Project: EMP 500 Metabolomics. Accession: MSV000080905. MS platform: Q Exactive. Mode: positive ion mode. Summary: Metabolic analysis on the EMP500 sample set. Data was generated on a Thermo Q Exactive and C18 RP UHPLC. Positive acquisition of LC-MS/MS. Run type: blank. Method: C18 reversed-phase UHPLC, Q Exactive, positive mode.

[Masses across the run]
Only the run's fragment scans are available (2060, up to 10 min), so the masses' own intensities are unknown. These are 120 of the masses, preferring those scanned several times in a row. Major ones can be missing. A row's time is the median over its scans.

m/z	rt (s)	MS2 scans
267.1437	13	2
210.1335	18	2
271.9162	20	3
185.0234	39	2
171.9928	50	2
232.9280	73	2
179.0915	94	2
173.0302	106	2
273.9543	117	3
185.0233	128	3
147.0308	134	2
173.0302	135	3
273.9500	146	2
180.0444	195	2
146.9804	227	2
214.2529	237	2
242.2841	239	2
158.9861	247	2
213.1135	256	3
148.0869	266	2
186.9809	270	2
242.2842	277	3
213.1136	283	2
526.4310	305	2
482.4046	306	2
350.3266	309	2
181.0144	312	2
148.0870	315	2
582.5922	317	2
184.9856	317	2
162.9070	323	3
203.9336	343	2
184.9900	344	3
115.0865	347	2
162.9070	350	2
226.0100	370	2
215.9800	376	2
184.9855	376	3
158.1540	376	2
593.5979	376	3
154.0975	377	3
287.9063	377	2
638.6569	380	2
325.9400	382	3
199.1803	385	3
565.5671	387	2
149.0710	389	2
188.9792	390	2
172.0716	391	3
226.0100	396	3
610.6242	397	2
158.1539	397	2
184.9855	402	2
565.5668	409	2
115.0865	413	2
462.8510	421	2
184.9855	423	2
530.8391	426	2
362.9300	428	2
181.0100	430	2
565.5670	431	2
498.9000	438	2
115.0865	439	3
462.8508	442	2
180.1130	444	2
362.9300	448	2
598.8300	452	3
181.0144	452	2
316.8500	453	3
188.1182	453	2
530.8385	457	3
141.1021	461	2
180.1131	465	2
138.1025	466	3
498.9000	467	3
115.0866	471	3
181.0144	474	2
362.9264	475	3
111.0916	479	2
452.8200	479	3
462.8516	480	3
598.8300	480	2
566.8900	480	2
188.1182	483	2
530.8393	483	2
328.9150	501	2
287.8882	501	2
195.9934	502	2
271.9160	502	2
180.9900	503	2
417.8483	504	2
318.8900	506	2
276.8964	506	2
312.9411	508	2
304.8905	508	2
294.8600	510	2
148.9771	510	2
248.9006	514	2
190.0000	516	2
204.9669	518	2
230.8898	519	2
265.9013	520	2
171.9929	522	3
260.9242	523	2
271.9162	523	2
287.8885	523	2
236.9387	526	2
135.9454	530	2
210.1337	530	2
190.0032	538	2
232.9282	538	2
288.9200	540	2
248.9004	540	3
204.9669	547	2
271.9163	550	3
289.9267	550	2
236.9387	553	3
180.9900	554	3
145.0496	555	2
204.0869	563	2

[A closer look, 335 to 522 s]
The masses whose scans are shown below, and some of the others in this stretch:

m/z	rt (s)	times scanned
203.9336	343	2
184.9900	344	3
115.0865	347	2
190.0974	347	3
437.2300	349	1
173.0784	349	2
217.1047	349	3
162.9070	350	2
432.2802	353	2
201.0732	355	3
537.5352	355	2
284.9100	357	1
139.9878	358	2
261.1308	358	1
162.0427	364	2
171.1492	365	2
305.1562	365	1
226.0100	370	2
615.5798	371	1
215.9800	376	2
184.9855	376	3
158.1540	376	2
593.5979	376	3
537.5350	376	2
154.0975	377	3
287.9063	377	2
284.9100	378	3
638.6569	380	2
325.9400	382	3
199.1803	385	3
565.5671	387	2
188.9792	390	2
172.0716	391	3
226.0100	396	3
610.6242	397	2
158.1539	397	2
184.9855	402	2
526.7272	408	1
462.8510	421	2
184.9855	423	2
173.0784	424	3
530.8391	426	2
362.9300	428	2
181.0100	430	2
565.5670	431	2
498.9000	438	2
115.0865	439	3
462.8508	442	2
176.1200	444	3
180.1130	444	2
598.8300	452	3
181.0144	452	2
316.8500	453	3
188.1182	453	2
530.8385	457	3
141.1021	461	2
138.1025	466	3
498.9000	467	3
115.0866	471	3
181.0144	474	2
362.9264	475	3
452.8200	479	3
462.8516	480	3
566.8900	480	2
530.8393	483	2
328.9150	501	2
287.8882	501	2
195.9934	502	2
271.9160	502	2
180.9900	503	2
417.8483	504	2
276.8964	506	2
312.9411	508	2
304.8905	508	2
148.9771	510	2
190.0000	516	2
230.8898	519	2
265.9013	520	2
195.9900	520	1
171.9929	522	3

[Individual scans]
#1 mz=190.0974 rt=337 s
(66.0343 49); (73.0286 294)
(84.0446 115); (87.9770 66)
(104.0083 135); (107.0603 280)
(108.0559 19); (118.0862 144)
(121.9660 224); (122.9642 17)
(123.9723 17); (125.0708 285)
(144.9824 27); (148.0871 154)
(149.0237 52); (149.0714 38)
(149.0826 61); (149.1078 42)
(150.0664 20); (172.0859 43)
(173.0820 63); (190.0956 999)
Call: Precursor loses C2H2O to 148.0871. Small ions: 148.0871 C8H10N3+, 107.0603 C6H7N2+, 84.0446 C4H6NO+, 66.0343 C4H4N+. Often a marker: 84.0446 (glutamate or glutamine fragment); isomers are possible. Formula: undetermined. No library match.

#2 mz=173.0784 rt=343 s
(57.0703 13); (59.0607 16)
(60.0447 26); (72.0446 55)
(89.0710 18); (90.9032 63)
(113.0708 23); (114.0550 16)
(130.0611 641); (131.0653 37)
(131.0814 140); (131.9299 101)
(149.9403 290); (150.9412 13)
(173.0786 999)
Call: Best ion formula, uncertain: C6H14NaO4+. This ion alone may not settle the call.

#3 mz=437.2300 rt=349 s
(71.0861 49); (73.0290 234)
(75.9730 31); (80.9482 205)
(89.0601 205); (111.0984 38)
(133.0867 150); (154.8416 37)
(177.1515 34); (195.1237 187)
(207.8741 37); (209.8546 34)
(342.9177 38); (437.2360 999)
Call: Small ions: 133.0867 C6H13O3+, 89.0601 C4H9O2+, 73.0290 C3H5O2+, 71.0861 C5H11+. Often a marker: 133.0867 (polyethylene glycol unit), 89.0601 (polyethylene glycol unit); isomers are possible. Formula: undetermined. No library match.

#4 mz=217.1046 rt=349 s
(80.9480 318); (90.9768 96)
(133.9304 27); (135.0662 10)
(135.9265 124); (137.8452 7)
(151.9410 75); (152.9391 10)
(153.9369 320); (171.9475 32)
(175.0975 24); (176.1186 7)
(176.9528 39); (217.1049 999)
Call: Reads as inorganic or metal-containing ion.

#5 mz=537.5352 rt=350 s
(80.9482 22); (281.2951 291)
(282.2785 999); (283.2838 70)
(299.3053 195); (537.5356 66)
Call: Tentatively N-[2-(hexadecanoylamino)ethyl]hexadecanamide, CCCCCCCCCCCCCCCC(=O)NCCNC(=O)CCCCCCCCCCCCCCC or a related isomer (C34H68N2O2, [M+H]+).
Peak assignments: m/z 281.2951 C18H37N2+; m/z 282.2785 C18H36NO+; m/z 299.3053 C18H39N2O+; m/z 537.5356 precursor

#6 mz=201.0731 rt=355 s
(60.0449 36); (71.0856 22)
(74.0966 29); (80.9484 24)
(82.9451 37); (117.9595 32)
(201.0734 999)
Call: Composition C7H14NaO5+; not identified further. This ion alone may not settle the call.

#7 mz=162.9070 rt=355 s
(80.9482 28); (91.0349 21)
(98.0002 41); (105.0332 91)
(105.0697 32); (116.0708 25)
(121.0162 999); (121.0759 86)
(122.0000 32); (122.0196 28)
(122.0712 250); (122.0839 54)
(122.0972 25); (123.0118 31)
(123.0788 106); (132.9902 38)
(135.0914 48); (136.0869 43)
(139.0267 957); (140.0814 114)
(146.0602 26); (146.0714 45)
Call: Formula: undetermined. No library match.

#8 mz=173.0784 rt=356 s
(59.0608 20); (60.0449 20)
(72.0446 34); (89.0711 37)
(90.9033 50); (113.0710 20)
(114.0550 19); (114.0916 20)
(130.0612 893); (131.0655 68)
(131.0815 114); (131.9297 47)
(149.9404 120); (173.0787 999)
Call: Best ion formula, uncertain: C6H14NaO4+. This ion alone may not settle the call.

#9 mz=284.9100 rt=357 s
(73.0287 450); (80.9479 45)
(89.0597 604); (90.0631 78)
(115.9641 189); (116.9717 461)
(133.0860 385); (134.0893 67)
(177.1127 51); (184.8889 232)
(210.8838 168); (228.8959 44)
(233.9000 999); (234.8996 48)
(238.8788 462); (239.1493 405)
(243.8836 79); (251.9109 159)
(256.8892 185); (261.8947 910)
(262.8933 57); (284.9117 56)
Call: Reads as inorganic or metal-containing ion.

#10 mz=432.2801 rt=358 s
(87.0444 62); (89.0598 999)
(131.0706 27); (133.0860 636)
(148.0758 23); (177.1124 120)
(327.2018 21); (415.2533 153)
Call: Likely Nonaethylene glycol, OCCOCCOCCOCCOCCOCCOCCOCCOCCO (C18H38O10, [M+NH4]+). Likely class: Organooxygen compounds.
Chance of each structure for C18H38O10 [M+NH4]+: Nonaethylene glycol, OCCOCCOCCOCCOCCOCCOCCOCCOCCO (0.88); other (0.12)
Peak assignments: m/z 87.0444 C4H7O2+; m/z 89.0598 C4H9O2+ from *CCOCCO; m/z 133.0860 C6H13O3+ from *CCOCCOCCO; m/z 177.1124 C8H17O4+ from *CCOCCOCCOCCO; m/z 415.2533 C18H39O10+ loss of NH3

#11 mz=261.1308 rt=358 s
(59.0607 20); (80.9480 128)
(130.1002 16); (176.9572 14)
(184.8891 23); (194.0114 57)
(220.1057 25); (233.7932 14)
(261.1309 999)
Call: Composition C10H22NaO6+; not identified further. This ion alone may not settle the call.

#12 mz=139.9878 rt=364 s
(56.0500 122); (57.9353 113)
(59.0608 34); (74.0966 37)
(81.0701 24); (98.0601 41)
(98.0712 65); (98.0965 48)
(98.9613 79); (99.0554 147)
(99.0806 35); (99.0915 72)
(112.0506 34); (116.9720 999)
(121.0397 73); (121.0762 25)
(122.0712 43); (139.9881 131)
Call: Likely nickel adduct ion: NiC4H6N2+.

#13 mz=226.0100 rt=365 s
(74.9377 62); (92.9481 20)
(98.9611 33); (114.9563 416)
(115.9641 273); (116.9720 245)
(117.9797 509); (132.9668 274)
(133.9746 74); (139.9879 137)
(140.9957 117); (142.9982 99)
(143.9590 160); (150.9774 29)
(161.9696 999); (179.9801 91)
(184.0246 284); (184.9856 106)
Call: Reads as inorganic or metal-containing ion.

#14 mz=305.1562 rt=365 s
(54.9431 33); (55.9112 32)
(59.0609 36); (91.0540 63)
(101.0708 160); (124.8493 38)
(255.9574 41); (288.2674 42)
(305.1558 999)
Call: Composition C12H26NaO7+; not identified further. This ion alone may not settle the call.

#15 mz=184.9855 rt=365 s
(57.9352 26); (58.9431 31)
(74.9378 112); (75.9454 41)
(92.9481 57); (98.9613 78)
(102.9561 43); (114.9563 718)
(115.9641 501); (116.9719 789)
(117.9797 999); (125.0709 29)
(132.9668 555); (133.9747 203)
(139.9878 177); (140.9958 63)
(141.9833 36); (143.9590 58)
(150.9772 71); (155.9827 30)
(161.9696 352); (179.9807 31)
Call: Reads as inorganic or metal-containing ion.

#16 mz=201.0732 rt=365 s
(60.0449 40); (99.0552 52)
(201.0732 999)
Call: Best ion formula, uncertain: C7H14NaO5+. This ion alone may not settle the call.

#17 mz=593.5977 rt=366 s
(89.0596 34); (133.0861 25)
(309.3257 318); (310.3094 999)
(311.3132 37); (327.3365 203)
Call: Likely CCCCCCCCCCCCCCCCCC(=O)NCCNC(=O)CCCCCCCCCCCCCCCCC or a close isomer (C38H76N2O2, [M+H]+). Likely class: Fatty Acyls.
Peak assignments: m/z 309.3257 C20H41N2+; m/z 310.3094 C20H40NO+; m/z 327.3365 C20H43N2O+

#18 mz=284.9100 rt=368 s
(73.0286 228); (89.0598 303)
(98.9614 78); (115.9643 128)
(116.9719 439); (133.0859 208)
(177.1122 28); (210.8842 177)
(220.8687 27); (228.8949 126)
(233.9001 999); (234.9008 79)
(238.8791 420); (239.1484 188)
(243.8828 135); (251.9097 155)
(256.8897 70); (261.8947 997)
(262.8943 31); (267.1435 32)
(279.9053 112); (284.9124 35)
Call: Reads as inorganic or metal-containing ion.

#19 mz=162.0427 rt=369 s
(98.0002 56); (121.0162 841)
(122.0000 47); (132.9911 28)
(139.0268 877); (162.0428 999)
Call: Composition C6H9KN3+; not identified further. This ion alone may not settle the call.

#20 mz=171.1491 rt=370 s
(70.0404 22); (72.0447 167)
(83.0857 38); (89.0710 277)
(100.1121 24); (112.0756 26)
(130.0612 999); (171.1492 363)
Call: C9H19N2O+; most likely C9H18N2O as [M+H]+. No structure assigned. Much of the strong signal is not assigned to this ion.

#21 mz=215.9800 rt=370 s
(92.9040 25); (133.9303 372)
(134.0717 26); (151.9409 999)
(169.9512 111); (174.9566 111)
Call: Reads as inorganic or metal-containing ion.

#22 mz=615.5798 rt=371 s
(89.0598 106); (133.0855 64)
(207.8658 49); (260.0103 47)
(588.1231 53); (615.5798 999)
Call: Tentatively CCCCCCCCCCCCCCCCCC(=O)NCCNC(=O)CCCCCCCCCCCCCCCCC or a related isomer (C38H76N2O2, [M+Na]+). Likely class: Fatty Acyls. This ion alone may not settle the call.

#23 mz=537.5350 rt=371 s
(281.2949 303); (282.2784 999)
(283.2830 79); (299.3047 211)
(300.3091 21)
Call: Tentatively N-[2-(hexadecanoylamino)ethyl]hexadecanamide, CCCCCCCCCCCCCCCC(=O)NCCNC(=O)CCCCCCCCCCCCCCC or a related isomer (C34H68N2O2, [M+H]+). Likely class: Fatty Acyls.
Peak assignments: m/z 281.2949 C18H37N2+; m/z 282.2784 C18H36NO+; m/z 299.3047 C18H39N2O+

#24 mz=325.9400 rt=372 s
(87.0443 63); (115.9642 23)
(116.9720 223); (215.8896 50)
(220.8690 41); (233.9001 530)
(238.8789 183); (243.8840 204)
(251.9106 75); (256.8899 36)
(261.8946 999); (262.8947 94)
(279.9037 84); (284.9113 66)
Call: Reads as inorganic or metal-containing ion.

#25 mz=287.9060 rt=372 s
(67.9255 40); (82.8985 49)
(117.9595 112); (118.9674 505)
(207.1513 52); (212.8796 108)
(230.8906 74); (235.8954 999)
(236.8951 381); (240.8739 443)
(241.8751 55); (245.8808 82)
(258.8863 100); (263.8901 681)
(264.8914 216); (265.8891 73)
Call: Reads as inorganic or metal-containing ion.

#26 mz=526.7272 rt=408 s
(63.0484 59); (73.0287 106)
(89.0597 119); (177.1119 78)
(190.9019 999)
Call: Small ions: 89.0597 C4H9O2+, 73.0287 C3H5O2+. Formula: undetermined. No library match.

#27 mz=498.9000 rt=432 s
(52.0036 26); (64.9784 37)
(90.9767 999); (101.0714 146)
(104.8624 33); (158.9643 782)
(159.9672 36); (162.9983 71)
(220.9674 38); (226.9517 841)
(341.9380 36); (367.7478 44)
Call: Reads as salt cluster ion.

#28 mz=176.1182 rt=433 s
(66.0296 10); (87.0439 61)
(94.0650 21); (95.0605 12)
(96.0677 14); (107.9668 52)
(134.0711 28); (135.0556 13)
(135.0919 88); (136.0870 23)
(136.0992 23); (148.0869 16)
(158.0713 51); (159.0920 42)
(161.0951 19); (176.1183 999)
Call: Best ion formula, uncertain: C10H14N3+.
Peak assignments: m/z 94.0650 C6H8N+ loss of C4H6N2; m/z 95.0605 C5H7N2+ loss of C5H7N; m/z 134.0711 C7H8N3+ loss of C3H6; m/z 135.0919 C8H11N2+ loss of C2H3N; m/z 136.0870 C7H10N3+ loss of C3H4; m/z 136.0992 C8H12N2+•; m/z 148.0869 C8H10N3+ loss of C2H4; m/z 159.0920 C10H11N2+ loss of NH3; m/z 161.0951 C9H11N3+•; m/z 176.1183 precursor

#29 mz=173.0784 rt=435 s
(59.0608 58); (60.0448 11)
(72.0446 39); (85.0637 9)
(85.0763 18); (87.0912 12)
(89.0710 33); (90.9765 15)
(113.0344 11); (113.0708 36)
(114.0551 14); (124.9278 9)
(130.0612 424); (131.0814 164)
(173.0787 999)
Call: Small ions: 131.0814 C5H11N2O2+, 113.0708 C5H9N2O+. Formula: undetermined. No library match.

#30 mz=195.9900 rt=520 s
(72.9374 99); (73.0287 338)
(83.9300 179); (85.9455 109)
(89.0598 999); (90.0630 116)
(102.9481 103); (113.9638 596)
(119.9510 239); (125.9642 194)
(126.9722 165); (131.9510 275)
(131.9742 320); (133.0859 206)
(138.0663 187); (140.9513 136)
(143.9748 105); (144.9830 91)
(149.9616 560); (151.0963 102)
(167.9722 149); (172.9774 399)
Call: Reads as inorganic or metal-containing ion.

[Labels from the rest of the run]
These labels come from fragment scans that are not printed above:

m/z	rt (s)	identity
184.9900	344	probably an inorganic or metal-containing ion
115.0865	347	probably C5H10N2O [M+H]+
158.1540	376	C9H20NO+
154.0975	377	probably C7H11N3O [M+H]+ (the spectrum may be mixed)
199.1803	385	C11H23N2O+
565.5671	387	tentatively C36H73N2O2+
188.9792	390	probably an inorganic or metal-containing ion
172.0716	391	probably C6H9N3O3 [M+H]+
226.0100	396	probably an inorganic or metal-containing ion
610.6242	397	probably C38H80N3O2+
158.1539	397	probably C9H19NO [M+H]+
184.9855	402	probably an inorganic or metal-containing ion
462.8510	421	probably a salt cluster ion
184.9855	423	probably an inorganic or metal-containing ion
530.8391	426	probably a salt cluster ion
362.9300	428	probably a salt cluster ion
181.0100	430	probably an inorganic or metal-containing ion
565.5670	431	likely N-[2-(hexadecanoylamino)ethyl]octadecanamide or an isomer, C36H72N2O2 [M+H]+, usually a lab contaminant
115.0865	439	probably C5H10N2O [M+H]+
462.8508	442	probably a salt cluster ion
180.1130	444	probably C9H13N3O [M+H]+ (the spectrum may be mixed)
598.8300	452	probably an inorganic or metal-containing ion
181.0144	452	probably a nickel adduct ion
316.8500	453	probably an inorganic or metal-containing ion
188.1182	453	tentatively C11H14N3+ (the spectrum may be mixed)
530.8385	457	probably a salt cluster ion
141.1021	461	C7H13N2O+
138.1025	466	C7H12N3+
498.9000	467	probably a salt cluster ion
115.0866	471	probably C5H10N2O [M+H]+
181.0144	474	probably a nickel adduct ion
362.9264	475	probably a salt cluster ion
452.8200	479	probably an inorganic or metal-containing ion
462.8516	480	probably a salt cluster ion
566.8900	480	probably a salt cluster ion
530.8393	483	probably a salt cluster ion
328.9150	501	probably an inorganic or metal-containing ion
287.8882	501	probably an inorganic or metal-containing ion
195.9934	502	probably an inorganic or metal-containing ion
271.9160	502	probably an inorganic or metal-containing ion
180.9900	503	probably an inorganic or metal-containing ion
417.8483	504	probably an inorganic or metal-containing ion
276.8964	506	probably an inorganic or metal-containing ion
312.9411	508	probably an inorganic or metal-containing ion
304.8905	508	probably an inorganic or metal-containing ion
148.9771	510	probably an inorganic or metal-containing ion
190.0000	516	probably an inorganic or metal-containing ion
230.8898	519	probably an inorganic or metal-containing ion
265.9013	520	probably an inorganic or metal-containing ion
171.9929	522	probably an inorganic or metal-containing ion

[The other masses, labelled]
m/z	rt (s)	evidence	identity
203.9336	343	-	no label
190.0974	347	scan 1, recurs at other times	no label (perhaps background, or a peak's tail)
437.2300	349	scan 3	no label
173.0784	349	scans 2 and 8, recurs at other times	tentatively C6H14NaO4+ (perhaps background, or a peak's tail)
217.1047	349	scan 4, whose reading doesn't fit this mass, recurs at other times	no label (perhaps background, or a peak's tail)
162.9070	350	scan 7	no label
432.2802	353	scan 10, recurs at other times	likely Nonaethylene glycol, C18H38O10 [M+NH4]+, usually a lab contaminant (perhaps background, or a peak's tail)
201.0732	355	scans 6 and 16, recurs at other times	probably C7H14NaO5+ (perhaps background, or a peak's tail)
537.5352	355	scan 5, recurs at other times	tentatively N-[2-(hexadecanoylamino)ethyl]hexadecanamide or an isomer, C34H68N2O2 [M+H]+, usually a lab contaminant (perhaps background, or a peak's tail)
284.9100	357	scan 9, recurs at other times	probably an inorganic or metal-containing ion (perhaps background, or a peak's tail)
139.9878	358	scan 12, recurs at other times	probably a nickel adduct ion (perhaps background, or a peak's tail)
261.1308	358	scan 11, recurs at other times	probably C10H22NaO6+ (perhaps background, or a peak's tail)
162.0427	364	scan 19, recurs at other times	probably C6H9KN3+ (perhaps background, or a peak's tail)
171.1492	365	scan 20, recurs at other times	probably C9H18N2O [M+H]+ (the spectrum may be mixed) (perhaps background, or a peak's tail)
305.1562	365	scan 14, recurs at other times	probably C12H26NaO7+ (perhaps background, or a peak's tail)
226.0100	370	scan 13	probably an inorganic or metal-containing ion
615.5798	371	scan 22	tentatively CCCCCCCCCCCCCCCCCC(=O)NCCNC(=O)CCCCCCCCCCCCCCCCC or an isomer, C38H76N2O2 [M+Na]+, usually a lab contaminant
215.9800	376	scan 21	probably an inorganic or metal-containing ion
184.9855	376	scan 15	probably an inorganic or metal-containing ion
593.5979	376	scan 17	likely CCCCCCCCCCCCCCCCCC(=O)NCCNC(=O)CCCCCCCCCCCCCCCCC or an isomer, C38H76N2O2 [M+H]+, usually a lab contaminant
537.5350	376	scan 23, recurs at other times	tentatively N-[2-(hexadecanoylamino)ethyl]hexadecanamide or an isomer, C34H68N2O2 [M+H]+, usually a lab contaminant (perhaps background, or a peak's tail)
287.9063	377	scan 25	probably an inorganic or metal-containing ion
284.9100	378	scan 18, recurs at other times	probably an inorganic or metal-containing ion (perhaps background, or a peak's tail)
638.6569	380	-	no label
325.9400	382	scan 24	probably an inorganic or metal-containing ion
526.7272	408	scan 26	no label
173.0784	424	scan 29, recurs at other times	no label (perhaps background, or a peak's tail)
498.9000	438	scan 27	probably a salt cluster ion
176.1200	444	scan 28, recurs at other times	tentatively C10H14N3+ (perhaps background, or a peak's tail)
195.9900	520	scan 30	probably an inorganic or metal-containing ion